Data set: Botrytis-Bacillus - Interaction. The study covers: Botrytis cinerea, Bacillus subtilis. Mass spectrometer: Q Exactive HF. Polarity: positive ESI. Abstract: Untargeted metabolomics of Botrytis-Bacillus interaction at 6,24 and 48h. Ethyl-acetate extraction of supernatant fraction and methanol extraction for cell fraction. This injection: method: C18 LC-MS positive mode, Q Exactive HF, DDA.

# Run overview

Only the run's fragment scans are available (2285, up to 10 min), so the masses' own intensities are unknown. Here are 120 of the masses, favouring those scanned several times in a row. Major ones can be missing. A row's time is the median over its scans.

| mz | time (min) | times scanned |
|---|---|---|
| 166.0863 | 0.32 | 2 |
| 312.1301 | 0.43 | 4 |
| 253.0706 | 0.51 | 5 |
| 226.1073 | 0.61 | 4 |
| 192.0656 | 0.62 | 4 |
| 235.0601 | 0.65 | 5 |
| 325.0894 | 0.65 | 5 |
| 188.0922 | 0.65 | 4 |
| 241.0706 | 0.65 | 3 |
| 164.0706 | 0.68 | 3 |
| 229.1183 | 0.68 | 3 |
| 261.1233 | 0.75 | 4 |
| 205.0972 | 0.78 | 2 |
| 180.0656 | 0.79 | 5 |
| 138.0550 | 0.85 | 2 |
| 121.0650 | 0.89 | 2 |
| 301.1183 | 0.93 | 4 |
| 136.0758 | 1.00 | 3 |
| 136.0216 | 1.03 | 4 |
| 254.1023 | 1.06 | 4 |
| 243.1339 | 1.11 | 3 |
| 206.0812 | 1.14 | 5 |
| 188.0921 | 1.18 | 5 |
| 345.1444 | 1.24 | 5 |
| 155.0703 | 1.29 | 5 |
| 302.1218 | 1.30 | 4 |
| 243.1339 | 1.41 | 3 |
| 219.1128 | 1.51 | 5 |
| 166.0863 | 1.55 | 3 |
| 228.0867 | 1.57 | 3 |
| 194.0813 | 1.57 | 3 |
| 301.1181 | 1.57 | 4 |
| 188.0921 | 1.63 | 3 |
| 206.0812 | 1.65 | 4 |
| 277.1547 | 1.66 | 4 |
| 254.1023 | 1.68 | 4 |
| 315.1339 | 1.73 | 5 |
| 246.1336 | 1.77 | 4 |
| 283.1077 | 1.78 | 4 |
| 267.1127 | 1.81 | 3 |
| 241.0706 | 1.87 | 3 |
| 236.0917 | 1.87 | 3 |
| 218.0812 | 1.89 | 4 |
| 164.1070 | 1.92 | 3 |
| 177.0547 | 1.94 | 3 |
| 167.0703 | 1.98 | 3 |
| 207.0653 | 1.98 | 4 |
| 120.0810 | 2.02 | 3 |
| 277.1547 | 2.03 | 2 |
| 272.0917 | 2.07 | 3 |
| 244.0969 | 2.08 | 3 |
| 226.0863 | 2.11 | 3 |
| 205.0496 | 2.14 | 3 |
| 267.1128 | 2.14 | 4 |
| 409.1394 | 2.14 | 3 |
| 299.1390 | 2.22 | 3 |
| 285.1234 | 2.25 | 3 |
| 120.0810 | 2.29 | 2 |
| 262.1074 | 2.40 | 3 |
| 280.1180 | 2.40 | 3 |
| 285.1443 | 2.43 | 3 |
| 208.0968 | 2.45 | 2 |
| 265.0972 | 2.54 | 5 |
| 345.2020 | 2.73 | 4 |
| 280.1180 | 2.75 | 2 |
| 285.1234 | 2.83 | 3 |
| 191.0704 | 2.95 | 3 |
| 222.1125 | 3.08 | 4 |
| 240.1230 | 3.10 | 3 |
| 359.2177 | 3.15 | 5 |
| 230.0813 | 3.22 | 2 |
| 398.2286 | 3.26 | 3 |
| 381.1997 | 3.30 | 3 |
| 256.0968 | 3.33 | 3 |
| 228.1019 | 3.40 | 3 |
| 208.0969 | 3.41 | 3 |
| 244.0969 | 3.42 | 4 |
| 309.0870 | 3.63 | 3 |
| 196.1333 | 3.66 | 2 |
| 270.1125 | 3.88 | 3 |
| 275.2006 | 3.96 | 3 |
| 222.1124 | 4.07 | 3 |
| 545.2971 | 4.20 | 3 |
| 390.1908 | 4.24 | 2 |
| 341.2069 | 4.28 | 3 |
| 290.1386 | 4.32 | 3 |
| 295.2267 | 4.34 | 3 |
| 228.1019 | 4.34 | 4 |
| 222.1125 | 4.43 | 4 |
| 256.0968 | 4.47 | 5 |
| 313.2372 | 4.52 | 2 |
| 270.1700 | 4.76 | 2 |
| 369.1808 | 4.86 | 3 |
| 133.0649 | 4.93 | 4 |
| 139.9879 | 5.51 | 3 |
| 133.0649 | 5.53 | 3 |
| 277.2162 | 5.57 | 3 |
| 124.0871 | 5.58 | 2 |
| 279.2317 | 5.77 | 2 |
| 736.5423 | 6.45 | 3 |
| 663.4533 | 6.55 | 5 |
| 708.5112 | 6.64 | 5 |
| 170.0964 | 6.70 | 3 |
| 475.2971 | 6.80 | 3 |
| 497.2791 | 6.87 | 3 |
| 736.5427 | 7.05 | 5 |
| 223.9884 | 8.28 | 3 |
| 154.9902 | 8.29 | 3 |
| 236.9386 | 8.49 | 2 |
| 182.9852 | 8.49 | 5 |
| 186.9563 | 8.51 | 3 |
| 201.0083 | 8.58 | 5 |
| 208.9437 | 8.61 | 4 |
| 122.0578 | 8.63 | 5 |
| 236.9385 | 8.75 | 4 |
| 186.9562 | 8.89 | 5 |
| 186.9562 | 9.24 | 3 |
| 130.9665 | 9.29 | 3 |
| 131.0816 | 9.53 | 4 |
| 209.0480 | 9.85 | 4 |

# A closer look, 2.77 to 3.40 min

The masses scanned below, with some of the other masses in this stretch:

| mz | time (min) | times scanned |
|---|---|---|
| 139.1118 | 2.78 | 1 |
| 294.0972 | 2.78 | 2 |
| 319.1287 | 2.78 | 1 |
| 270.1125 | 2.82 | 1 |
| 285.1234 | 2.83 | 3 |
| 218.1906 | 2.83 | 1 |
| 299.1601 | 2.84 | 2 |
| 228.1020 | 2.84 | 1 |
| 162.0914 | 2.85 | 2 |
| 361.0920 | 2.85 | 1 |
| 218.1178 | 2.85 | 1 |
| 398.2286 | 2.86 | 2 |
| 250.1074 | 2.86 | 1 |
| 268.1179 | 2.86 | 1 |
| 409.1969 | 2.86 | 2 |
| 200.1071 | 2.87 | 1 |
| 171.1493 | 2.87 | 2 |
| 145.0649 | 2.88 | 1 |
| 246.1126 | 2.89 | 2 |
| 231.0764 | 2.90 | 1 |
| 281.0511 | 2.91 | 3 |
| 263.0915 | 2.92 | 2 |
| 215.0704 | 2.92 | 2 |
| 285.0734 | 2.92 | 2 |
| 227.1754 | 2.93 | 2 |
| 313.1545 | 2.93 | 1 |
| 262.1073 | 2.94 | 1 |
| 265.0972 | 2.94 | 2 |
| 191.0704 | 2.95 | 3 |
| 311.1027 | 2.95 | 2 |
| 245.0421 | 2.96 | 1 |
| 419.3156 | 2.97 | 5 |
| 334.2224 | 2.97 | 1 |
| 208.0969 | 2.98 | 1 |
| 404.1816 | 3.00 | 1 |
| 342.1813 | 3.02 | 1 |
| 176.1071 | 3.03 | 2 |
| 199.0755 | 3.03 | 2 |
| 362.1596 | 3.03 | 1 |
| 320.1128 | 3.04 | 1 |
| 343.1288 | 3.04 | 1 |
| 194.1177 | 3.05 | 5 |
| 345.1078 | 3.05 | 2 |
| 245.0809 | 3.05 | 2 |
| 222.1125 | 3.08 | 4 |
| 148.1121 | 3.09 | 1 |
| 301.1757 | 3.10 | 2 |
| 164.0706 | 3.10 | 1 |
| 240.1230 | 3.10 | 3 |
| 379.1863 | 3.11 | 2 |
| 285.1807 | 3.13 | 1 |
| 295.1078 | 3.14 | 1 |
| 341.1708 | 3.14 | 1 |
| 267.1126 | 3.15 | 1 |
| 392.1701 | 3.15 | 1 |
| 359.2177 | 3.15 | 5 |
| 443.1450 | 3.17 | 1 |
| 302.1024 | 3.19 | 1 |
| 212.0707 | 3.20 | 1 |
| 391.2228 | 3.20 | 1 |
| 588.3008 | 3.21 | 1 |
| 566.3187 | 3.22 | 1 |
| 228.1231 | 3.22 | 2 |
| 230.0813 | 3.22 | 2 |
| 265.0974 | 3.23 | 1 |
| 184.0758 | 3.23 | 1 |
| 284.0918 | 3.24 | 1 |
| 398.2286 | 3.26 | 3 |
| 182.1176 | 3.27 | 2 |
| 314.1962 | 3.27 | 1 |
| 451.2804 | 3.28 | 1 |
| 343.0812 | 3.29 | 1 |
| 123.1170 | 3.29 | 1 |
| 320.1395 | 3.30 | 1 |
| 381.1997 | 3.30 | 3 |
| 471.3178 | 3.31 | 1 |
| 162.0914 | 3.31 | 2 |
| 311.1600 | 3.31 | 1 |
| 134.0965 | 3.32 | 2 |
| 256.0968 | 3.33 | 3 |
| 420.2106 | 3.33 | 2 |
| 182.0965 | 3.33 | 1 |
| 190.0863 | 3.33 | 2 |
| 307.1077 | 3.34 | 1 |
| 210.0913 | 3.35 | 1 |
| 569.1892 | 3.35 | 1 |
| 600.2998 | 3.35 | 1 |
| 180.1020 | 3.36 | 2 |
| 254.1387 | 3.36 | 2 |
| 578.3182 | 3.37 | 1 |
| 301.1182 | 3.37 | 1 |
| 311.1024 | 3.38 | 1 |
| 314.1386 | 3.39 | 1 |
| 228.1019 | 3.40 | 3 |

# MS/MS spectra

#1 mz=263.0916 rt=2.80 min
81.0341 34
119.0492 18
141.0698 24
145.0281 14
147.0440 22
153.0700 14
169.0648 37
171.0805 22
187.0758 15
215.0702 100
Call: Ion formula C14H15O5+; adduct and structure open. (p = 1.00)

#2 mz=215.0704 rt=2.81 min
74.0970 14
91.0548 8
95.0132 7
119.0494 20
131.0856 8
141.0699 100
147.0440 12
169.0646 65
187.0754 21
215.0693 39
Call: Ion formula C13H11O3+; adduct and structure open. (p = 1.00)

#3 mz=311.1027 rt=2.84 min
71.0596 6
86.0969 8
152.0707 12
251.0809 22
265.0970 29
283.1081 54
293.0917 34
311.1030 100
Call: Precursor loses H2O to 293.0917, CO to 283.1081, CH2O2 to 265.0970. Likely formula C17H14N2O4 ([M+H]+, ion C17H15N2O4+). (p = 0.83)

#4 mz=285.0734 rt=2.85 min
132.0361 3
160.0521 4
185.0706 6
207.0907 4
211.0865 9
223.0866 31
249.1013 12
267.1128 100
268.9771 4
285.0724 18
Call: Ion formula C14H14NaO5+; adduct and structure open. Another ion of the same compound would help confirm this. Much of the strong signal is not assigned to this ion.

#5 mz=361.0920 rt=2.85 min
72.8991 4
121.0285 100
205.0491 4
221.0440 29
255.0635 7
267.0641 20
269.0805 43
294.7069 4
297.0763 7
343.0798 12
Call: Likely formula C18H16O8 ([M+H]+, ion C18H17O8+). (p = 0.84)

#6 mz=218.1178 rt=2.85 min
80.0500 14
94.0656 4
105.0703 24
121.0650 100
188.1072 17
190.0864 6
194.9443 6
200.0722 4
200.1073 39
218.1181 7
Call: Ion formula C13H16NO2+; adduct and structure open. (p = 1.00)

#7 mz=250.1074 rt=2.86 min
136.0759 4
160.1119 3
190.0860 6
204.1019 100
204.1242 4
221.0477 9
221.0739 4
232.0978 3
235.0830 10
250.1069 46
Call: Precursor loses CH2O2 to 204.1019. Likely formula C13H15NO4 ([M+H]+, ion C13H16NO4+). (p = 0.75) Likely class: Carboxylic acids and derivatives.

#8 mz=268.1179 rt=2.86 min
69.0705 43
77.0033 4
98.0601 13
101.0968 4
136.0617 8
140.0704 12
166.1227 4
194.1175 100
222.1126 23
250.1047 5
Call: Likely formula C13H17NO5 ([M+H]+, ion C13H18NO5+). (p = 0.91).
Structure candidates for C13H17NO5 [M+H]+, most likely first:
16% CC(C)C(C(=O)O)N1C(=O)C2C3CCC(O3)C2C1=O
3% CC(C(=O)O)N1C(=O)C2(C)C3CCC(O3)C2(C)C1=O
81% not listed

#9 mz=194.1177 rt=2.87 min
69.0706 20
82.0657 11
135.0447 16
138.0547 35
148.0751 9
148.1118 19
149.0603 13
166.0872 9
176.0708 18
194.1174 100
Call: Precursor loses C2H7N to 149.0603, CH2O2 to 148.1118, C4H8 to 138.0547, C3H9N to 135.0447. Likely formula C11H15NO2 ([M+H]+, ion C11H16NO2+). (p = 0.89)

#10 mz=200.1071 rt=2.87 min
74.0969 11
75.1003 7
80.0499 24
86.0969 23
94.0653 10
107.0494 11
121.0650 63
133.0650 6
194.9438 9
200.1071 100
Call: Ion formula C13H14NO+; adduct and structure open. (p = 0.98)

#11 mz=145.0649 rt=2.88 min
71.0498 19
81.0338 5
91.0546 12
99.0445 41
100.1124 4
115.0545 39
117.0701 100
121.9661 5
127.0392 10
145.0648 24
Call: Ion formula C10H9O+; adduct and structure open. (p = 1.00)

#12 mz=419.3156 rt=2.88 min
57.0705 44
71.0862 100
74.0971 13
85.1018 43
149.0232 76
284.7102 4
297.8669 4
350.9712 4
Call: Likely formula C26H42O4 ([M+H]+, ion C26H43O4+). (p = 0.97) Likely class: Benzene and substituted derivatives.

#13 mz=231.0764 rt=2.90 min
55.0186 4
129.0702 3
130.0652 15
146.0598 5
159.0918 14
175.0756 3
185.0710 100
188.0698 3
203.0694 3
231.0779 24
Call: Ion formula C12H11N2O3+; adduct and structure open. (p = 0.99)

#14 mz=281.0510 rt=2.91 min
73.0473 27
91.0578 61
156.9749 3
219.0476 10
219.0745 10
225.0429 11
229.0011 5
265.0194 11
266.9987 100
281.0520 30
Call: Reads as siloxane background ion. (p = 0.95)

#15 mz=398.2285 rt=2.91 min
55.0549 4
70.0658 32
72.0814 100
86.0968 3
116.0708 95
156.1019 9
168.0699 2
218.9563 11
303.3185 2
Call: Likely formula C19H31N3O6 ([M+H]+, ion C19H32N3O6+). (p = 0.99) Likely class: Carboxylic acids and derivatives.

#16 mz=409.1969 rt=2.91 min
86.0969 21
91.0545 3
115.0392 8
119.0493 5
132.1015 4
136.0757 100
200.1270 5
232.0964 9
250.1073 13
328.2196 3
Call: Likely formula C20H28N2O7 ([M+H]+, ion C20H29N2O7+). (p = 0.98) Likely class: Carboxylic acids and derivatives.

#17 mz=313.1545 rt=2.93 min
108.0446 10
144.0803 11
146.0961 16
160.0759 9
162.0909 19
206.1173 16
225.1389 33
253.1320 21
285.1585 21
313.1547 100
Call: Ion formula probably C18H21N2O3+. (p = 0.79)

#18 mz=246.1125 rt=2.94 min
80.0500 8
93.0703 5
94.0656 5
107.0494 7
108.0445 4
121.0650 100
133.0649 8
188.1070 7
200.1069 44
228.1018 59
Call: Ion formula C14H16NO3+; adduct and structure open. (p = 1.00)

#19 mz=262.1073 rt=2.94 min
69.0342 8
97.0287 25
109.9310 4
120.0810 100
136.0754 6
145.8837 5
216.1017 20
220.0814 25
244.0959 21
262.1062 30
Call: Precursor loses CH2O2 to 216.1017. Likely formula C14H15NO4 ([M+H]+, ion C14H16NO4+). (p = 0.85). Likely class: Carboxylic acids and derivatives.
Structure candidates for C14H15NO4 [M+H]+, most likely first:
13% CC(=O)C=CC(=O)NC(Cc1ccccc1)C(=O)O (in silico)
87% not listed

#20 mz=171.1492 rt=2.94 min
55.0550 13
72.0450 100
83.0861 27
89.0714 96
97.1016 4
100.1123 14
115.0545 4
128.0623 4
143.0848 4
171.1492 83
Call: Likely formula C9H18N2O ([M+H]+, ion C9H19N2O+). (p = 0.89).
Structure candidates for C9H18N2O [M+H]+, most likely first:
28% 3-Cyclohexyl-1,1-dimethylurea, CN(C)C(=O)NC1CCCCC1
72% not listed

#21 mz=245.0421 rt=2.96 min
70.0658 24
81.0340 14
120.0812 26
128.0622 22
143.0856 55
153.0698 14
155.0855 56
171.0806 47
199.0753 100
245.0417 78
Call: Fragments with one fitting formula: 81.0340 C5H5O+, 70.0658 C4H8N+. No confident formula. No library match.

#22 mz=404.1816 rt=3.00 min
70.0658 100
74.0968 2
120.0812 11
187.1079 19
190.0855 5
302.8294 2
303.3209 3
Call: Ion formula probably C20H26N3O6+. Another ion of the same compound would help confirm this. (p = 0.57)

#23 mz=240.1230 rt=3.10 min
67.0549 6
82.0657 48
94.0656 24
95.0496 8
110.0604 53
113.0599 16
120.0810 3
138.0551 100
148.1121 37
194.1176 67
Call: Likely formula C12H17NO4 ([M+H]+, ion C12H18NO4+). (p = 0.95)

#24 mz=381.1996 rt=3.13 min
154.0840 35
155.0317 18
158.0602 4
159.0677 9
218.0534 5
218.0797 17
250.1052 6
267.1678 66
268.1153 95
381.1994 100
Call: Likely formula C17H30N2O6 ([M+Na]+, ion C17H30N2NaO6+). (p = 0.98). Likely class: Carboxylic acids and derivatives.
Structure candidates for C17H30N2O6 [M+Na]+, most likely first:
14% CC(C)CC(NC(=O)C(CC(C)C)NC(=O)CCCC(=O)O)C(=O)O (in silico)
3% CCC(C)C(NC(=O)C(CC(C)C)NC(=O)CCCC(=O)O)C(=O)O (in silico)
83% not listed

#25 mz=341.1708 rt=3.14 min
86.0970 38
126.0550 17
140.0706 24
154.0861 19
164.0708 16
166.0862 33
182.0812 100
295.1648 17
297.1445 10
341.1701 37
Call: Ion formula C16H25N2O6+; adduct and structure open. (p = 0.99) Likely class: Carboxylic acids and derivatives.

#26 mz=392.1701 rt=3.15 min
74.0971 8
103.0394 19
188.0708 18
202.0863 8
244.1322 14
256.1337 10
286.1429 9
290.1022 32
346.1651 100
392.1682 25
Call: Likely formula C20H25NO7 ([M+H]+, ion C20H26NO7+). (p = 0.73)

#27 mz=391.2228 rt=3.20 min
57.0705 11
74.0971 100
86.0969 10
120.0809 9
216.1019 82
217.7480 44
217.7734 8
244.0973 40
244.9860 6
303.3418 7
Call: Likely Spirotetramat, CCOC(=O)OC1=C(c2cc(C)ccc2C)C(=O)NC12CCC(OC)CC2 (C21H27NO5, [M+NH4]+). (p = 0.77).
Structure candidates for C21H27NO5 [M+NH4]+, most likely first:
77% Spirotetramat, CCOC(=O)OC1=C(c2cc(C)ccc2C)C(=O)NC12CCC(OC)CC2
23% not listed

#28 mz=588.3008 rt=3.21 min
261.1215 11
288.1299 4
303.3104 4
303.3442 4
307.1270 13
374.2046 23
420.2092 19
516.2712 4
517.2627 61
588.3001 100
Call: Likely formula C27H43N5O8 ([M+Na]+, ion C27H43N5NaO8+). (p = 0.83)

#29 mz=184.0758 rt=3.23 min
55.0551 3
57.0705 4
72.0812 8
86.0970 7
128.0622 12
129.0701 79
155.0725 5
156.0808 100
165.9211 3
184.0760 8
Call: Ion formula C12H10NO+; adduct and structure open. (p = 1.00)

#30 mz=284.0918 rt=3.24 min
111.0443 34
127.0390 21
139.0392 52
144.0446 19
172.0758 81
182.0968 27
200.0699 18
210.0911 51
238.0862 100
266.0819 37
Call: Ion formula C16H14NO4+; adduct and structure open. (p = 1.00) Likely class: Indoles and derivatives.

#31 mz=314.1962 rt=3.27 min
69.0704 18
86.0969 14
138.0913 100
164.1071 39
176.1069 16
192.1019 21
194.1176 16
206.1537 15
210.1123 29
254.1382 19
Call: Likely formula C16H27NO5 ([M+H]+, ion C16H28NO5+). (p = 0.93)

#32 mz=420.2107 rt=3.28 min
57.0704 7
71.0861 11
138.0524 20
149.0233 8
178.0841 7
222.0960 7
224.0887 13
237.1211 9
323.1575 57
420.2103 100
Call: Likely formula C19H31N3O6 ([M+Na]+, ion C19H31N3NaO6+). (p = 0.97) Likely class: Carboxylic acids and derivatives.

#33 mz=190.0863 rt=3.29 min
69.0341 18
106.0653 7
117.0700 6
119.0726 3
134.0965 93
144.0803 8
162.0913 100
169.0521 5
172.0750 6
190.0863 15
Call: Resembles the [M+H]+ spectrum of 6-Amino-2H-chromen-2-one (Nc1ccc2oc(=O)ccc2c1, m/z 162.0550); the precursor differs by +C2H4. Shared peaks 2, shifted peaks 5. So [M+H]+ of C11H11NO2. The scaffold is a hypothesis.

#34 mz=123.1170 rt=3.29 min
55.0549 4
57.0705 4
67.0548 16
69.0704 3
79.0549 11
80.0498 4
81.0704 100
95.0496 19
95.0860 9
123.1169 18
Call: Ion formula C9H15+; adduct and structure open. (p = 1.00)

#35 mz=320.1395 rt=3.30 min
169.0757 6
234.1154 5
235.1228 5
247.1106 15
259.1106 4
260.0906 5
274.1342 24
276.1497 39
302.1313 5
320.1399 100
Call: Likely formula C19H17N3O2 ([M+H]+, ion C19H18N3O2+). (p = 0.71)

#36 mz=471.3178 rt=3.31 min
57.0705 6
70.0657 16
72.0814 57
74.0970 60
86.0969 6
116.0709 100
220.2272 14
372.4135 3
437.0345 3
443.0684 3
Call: Fragments with one fitting formula: 116.0709 C5H10NO2+, 86.0969 C5H12N+, 74.0970 C4H12N+, 72.0814 C4H10N+, 70.0657 C4H8N+. Tentative formulas, best first: C23H43N4O6+, score 0.30. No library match.

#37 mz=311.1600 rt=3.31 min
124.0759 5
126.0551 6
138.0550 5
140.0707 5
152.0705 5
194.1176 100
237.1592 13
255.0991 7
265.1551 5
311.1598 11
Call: Likely formula C15H22N2O5 ([M+H]+, ion C15H23N2O5+). (p = 0.75) Likely class: Carboxylic acids and derivatives.

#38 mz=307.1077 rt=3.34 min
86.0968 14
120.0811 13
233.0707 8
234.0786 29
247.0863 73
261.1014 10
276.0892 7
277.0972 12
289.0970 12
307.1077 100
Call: Likely formula C18H14N2O3 ([M+H]+, ion C18H15N2O3+). (p = 0.94)

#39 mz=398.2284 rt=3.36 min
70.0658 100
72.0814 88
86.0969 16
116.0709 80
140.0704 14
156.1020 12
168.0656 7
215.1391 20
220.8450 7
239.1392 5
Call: Elutes with scan 32, and together they fit one molecule, C19H31N3O6, as [M+Na]+ there and [M+H]+ here. The ion is then C19H32N3O6+.

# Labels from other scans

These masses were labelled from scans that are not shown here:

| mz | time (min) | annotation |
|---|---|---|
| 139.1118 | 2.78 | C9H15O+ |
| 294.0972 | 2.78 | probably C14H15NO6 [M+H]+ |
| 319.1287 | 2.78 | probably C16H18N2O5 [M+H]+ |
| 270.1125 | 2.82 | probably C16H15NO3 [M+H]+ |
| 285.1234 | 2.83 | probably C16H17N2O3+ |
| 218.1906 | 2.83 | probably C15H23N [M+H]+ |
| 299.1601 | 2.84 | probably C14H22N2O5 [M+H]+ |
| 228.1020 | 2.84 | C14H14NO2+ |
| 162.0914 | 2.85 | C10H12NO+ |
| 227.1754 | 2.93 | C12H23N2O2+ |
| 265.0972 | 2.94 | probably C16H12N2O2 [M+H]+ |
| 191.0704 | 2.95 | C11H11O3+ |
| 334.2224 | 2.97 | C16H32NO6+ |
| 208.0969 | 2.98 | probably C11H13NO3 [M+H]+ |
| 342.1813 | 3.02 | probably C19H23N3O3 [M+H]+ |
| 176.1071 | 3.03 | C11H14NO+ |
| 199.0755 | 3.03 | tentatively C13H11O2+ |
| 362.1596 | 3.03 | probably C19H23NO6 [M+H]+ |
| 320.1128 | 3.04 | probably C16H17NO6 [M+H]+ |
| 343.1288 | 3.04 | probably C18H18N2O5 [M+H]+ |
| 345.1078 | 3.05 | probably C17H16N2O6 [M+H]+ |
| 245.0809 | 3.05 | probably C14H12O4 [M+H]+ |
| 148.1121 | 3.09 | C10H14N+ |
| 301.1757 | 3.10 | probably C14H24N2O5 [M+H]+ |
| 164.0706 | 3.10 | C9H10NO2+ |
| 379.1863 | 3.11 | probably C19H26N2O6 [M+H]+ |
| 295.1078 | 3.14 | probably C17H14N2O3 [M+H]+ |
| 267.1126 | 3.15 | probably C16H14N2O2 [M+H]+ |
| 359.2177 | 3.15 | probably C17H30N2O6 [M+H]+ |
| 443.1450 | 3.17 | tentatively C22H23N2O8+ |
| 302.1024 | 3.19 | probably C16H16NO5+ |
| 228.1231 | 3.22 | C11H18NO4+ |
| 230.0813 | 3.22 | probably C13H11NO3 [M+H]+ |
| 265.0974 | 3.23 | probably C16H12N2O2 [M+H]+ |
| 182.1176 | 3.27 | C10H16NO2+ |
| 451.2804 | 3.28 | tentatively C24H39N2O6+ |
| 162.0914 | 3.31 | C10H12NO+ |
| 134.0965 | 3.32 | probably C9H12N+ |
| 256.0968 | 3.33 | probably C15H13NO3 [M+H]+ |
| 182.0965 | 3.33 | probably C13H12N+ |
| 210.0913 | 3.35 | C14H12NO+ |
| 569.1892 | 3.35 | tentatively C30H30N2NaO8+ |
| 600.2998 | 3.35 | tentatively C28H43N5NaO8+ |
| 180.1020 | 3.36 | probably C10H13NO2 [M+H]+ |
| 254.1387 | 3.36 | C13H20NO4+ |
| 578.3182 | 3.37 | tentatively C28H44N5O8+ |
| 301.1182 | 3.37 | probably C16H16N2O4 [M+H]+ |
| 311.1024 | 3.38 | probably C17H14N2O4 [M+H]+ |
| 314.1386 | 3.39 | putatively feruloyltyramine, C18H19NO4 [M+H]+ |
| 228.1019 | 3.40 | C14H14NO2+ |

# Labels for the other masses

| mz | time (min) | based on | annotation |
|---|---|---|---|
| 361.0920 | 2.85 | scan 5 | probably C18H16O8 [M+H]+ |
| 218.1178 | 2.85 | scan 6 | C13H16NO2+ |
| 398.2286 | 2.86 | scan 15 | probably C19H31N3O6 [M+H]+ |
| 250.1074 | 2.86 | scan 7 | probably C13H15NO4 [M+H]+ |
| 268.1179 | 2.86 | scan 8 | probably C13H17NO5 [M+H]+ |
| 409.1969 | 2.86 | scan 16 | probably C20H28N2O7 [M+H]+ |
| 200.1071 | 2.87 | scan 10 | C13H14NO+ |
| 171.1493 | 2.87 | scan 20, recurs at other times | probably C9H18N2O [M+H]+ (perhaps background, or a peak's tail) |
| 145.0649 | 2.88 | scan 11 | C10H9O+ |
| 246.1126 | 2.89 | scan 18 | C14H16NO3+ |
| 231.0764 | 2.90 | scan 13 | C12H11N2O3+ |
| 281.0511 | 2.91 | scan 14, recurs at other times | probably a siloxane background ion (perhaps background, or a peak's tail) |
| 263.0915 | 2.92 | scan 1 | C14H15O5+ |
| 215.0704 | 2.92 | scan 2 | C13H11O3+ |
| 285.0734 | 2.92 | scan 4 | probably C14H14NaO5+ (the spectrum may be mixed) |
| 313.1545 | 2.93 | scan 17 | tentatively C18H21N2O3+ |
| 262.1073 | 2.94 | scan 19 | probably C14H15NO4 [M+H]+ |
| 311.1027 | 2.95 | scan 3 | probably C17H14N2O4 [M+H]+ |
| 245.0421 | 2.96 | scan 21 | unknown |
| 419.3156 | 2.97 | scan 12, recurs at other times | probably C26H42O4 [M+H]+ (perhaps background, or a peak's tail) |
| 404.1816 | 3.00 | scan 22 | tentatively C20H26N3O6+ |
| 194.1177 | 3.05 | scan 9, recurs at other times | probably C11H15NO2 [M+H]+ (perhaps background, or a peak's tail) |
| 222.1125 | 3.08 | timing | probably [M+H-H2O]+ of the molecule that gives 240.1230 (C12H17NO4) |
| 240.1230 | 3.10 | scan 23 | probably C12H17NO4 [M+H]+ |
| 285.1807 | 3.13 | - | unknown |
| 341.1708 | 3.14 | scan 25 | C16H25N2O6+ |
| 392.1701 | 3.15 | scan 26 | probably C20H25NO7 [M+H]+ |
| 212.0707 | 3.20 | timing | probably [M+H-H2O]+ of the molecule that gives 230.0813 (C13H11NO3) |
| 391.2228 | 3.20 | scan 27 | likely Spirotetramat, C21H27NO5 [M+NH4]+ |
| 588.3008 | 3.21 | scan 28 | probably C27H43N5O8 [M+Na]+ |
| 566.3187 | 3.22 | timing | probably [M+H]+ of the molecule that gives 588.3008 (C27H43N5O8) |
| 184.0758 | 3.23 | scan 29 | C12H10NO+ |
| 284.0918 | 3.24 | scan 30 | C16H14NO4+ |
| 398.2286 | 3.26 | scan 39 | probably C19H31N3O6 [M+H]+ |
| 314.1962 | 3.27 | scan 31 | probably C16H27NO5 [M+H]+ |
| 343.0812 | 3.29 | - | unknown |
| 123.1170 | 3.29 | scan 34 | C9H15+ |
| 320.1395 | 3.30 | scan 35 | probably C19H17N3O2 [M+H]+ |
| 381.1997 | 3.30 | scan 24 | probably C17H30N2O6 [M+Na]+ |
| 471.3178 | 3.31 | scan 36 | unknown |
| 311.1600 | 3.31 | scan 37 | probably C15H22N2O5 [M+H]+ |
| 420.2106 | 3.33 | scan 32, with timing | probably [M+Na]+ of the molecule that gives 398.2286 (C19H31N3O6) |
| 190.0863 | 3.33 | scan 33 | probably C11H11NO2 [M+H]+ |
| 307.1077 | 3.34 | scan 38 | probably C18H14N2O3 [M+H]+ |

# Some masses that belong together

- At 3.10 min, 2 masses probably come from one molecule, C12H17NO4: 240.1230 [M+H]+ and 222.1125 [M+H-H2O]+.
- At 3.21 min, 2 masses probably come from one molecule, C27H43N5O8: 588.3008 [M+Na]+ and 566.3187 [M+H]+.
- At 3.22 min, 2 masses probably come from one molecule, C13H11NO3: 230.0813 [M+H]+ and 212.0707 [M+H-H2O]+.
- At 3.26 min, 2 masses probably come from one molecule, C19H31N3O6: 398.2286 [M+H]+ and 420.2106 [M+Na]+.